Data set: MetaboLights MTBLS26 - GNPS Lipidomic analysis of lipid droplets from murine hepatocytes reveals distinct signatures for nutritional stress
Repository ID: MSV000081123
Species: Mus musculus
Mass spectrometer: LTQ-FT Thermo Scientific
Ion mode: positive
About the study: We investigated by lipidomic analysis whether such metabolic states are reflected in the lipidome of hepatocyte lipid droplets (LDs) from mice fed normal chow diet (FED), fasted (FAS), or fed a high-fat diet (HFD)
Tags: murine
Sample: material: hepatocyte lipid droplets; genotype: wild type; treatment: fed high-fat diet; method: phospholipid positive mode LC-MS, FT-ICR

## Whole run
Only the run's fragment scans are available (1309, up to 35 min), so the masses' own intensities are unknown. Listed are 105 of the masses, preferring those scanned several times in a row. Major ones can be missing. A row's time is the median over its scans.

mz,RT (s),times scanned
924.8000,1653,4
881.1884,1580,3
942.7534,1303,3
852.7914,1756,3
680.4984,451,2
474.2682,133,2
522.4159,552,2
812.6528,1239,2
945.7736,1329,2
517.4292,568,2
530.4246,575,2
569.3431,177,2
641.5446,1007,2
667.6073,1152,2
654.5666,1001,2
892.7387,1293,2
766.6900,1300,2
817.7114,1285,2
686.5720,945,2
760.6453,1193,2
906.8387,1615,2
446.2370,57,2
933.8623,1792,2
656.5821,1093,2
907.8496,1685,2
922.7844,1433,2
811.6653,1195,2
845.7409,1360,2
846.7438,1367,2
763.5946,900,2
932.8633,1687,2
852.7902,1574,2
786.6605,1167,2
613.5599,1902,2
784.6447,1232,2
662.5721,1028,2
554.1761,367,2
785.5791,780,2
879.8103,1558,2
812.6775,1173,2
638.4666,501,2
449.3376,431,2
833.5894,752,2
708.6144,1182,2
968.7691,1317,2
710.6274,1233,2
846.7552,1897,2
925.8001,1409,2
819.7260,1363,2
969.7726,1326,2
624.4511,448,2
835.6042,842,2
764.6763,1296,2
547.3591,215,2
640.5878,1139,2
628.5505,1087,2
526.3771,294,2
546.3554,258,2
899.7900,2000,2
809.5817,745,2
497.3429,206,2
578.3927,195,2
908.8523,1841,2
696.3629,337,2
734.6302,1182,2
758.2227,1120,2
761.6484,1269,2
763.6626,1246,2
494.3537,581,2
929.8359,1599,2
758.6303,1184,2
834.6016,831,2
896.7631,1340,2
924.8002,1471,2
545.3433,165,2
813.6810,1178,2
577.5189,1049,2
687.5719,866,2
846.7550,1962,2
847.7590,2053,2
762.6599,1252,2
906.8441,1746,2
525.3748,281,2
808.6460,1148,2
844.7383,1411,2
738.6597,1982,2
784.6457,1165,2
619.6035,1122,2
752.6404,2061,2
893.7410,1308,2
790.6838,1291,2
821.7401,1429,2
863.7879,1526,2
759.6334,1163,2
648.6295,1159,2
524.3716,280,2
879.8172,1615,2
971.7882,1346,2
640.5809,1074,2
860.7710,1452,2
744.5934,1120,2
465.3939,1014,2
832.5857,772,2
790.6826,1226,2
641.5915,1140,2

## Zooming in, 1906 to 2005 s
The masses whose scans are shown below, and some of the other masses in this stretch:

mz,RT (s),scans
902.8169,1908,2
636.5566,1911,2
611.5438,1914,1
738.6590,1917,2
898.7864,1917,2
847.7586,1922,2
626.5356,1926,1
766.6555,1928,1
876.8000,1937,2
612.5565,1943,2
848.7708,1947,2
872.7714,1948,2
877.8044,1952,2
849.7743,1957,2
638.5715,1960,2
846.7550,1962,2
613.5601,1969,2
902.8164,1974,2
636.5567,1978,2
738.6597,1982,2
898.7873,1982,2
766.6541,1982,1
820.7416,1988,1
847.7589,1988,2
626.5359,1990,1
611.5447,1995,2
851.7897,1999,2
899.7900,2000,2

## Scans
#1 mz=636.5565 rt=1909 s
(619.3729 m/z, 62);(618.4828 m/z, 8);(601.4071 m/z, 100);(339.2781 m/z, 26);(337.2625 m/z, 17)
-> Tentative composition C39H74NO5+. A better scan would help confirm this. Much of the strong signal is not assigned to this ion.

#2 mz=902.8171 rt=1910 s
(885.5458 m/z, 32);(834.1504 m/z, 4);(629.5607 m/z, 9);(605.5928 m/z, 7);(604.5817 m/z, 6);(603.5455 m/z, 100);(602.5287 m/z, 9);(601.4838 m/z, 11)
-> The ion is C57H108NO6+. (p = 0.99) Likely class: Glycerolipids.

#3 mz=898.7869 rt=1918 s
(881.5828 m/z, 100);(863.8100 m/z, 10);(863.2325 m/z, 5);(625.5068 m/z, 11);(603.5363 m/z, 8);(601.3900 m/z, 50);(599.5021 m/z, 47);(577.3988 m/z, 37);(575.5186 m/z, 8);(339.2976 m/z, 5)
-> The ion is C57H104NO6+. Much of the strong signal is not assigned to this ion.

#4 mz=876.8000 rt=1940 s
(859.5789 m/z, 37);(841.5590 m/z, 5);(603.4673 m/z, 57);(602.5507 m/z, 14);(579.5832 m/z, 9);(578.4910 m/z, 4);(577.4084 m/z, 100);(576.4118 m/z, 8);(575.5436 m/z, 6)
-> Tentative composition C55H106NO6+. Much of the strong signal is not assigned to this ion.

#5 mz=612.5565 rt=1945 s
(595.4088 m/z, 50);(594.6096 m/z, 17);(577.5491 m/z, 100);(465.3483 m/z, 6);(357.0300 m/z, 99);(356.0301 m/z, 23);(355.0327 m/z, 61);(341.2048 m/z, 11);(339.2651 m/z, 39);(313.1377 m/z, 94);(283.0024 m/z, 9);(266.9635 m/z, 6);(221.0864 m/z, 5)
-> Tentative composition C37H74NO5+. A better scan would help confirm this. Much of the strong signal is not assigned to this ion.

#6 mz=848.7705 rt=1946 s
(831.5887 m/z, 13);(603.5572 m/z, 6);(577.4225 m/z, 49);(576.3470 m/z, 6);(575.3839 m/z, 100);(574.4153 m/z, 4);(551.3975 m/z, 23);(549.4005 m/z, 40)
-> Tentative composition C53H102NO6+. Much of the strong signal is not assigned to this ion.

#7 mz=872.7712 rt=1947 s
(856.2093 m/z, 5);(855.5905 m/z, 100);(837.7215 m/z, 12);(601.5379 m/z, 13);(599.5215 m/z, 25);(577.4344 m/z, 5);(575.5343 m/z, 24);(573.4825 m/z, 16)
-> Tentative composition C55H102NO6+. Much of the strong signal is not assigned to this ion.

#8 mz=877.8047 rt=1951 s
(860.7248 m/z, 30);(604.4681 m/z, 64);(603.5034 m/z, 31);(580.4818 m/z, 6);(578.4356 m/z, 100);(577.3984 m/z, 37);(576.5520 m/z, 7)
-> Tentative composition C55H106NO6+. What was isolated is the M+1 isotope of that ion.

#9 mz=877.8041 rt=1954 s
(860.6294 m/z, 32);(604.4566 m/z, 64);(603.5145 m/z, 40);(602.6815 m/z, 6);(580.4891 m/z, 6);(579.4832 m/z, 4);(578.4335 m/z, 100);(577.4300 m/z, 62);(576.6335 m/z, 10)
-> Tentative composition C55H106NO6+. What was isolated is the M+1 isotope of that ion.

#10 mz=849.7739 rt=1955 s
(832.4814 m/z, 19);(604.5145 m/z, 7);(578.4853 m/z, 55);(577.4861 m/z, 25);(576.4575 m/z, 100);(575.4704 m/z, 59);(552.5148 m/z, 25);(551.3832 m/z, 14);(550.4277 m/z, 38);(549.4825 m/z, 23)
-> Tentative composition C53H102NO6+. What was isolated is the M+1 isotope of that ion.

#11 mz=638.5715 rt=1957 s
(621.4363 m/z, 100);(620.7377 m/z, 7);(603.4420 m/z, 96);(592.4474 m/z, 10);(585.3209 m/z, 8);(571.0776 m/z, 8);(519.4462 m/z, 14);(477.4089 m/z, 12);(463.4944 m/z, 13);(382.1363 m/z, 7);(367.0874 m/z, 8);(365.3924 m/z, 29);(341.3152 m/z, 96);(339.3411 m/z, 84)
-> Tentative composition C39H76NO5+. Much of the strong signal is not assigned to this ion.

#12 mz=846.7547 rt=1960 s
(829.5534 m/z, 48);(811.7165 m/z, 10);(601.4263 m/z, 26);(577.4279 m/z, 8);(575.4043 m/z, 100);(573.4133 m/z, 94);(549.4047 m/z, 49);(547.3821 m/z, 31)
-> Tentative composition C53H100NO6+. A better scan would help confirm this. Much of the strong signal is not assigned to this ion.

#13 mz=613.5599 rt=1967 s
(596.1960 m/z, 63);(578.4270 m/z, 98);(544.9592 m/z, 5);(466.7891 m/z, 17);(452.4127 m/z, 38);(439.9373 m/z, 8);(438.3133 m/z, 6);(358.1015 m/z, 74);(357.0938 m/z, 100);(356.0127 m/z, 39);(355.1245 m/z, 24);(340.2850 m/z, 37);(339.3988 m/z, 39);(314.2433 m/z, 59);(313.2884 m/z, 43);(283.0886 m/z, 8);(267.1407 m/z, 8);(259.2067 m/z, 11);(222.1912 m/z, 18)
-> Tentative composition C37H74NO5+. What was isolated is the M+1 isotope of that ion.

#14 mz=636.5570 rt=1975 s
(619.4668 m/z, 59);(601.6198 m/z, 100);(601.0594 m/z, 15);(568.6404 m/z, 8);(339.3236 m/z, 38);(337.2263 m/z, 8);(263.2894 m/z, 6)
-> Tentative composition C39H74NO5+. A better scan would help confirm this. Much of the strong signal is not assigned to this ion.

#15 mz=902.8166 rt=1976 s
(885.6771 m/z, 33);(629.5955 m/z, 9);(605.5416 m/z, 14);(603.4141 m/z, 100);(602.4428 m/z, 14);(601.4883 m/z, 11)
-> Tentative composition C57H108NO6+. Much of the strong signal is not assigned to this ion.

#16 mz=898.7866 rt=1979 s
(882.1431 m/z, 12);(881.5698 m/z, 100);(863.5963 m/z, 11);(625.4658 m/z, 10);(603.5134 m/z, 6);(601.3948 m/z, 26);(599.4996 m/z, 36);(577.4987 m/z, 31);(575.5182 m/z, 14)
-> The ion is C57H104NO6+. Much of the strong signal is not assigned to this ion.

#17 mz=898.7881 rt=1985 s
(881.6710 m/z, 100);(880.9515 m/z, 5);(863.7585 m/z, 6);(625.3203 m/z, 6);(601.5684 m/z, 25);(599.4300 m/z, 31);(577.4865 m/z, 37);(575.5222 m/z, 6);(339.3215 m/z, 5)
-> Tentative composition C57H104NO6+. Much of the strong signal is not assigned to this ion.

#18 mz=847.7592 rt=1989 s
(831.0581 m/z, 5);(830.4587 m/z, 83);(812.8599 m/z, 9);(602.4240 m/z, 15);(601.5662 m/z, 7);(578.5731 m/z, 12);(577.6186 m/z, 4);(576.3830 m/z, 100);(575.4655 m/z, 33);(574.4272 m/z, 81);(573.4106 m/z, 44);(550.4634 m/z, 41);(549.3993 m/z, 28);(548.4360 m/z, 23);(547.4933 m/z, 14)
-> Tentative composition C53H100NO6+. What was isolated is the M+1 isotope of that ion.

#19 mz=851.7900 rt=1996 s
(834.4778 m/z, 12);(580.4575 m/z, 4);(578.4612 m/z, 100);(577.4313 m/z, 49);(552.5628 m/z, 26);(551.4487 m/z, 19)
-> Tentative composition C53H104NO6+. What was isolated is the M+1 isotope of that ion.

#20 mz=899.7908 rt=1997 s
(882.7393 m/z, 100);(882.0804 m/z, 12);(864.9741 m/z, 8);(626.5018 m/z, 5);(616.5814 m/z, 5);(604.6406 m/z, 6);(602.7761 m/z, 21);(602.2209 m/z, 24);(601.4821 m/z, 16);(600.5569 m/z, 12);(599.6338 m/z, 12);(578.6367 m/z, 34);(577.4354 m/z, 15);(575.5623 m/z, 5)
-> Tentative composition C57H104NO6+. What was isolated is the M+1 isotope of that ion.

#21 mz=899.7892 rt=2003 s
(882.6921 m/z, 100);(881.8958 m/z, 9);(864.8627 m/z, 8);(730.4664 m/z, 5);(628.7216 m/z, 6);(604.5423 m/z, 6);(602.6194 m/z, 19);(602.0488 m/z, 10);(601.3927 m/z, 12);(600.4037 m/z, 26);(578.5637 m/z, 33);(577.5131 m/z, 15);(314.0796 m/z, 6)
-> Tentative composition C57H104NO6+. What was isolated is the M+1 isotope of that ion.

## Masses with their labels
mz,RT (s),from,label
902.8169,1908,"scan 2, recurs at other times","C57H108NO6+ (perhaps background, or a peak's tail)"
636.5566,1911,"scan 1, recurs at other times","tentatively C39H74NO5+ (the spectrum may be mixed) (perhaps background, or a peak's tail)"
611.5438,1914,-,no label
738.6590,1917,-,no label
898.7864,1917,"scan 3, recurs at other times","probably C57H104NO6+ (the spectrum may be mixed) (perhaps background, or a peak's tail)"
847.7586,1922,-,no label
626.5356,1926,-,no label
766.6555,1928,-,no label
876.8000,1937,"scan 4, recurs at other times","tentatively C55H106NO6+ (the spectrum may be mixed) (perhaps background, or a peak's tail)"
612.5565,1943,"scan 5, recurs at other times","tentatively C37H74NO5+ (the spectrum may be mixed) (perhaps background, or a peak's tail)"
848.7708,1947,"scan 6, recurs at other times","tentatively C53H102NO6+ (the spectrum may be mixed) (perhaps background, or a peak's tail)"
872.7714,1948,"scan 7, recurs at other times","tentatively C55H102NO6+ (the spectrum may be mixed) (perhaps background, or a peak's tail)"
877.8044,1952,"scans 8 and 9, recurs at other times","perhaps an isotope peak of C55H106NO6+ (perhaps background, or a peak's tail)"
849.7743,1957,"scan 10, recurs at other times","perhaps an isotope peak of C53H102NO6+ (perhaps background, or a peak's tail)"
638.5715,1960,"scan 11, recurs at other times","tentatively C39H76NO5+ (the spectrum may be mixed) (perhaps background, or a peak's tail)"
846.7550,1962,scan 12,tentatively C53H100NO6+ (the spectrum may be mixed)
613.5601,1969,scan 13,perhaps an isotope peak of C37H74NO5+
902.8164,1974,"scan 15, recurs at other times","tentatively C57H108NO6+ (the spectrum may be mixed) (perhaps background, or a peak's tail)"
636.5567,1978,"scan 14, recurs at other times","tentatively C39H74NO5+ (the spectrum may be mixed) (perhaps background, or a peak's tail)"
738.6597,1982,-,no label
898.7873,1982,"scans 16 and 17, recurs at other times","probably C57H104NO6+ (the spectrum may be mixed) (perhaps background, or a peak's tail)"
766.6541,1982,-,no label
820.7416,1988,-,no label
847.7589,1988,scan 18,perhaps an isotope peak of C53H100NO6+
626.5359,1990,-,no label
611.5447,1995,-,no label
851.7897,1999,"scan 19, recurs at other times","perhaps an isotope peak of C53H104NO6+ (perhaps background, or a peak's tail)"
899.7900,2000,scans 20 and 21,perhaps an isotope peak of C57H104NO6+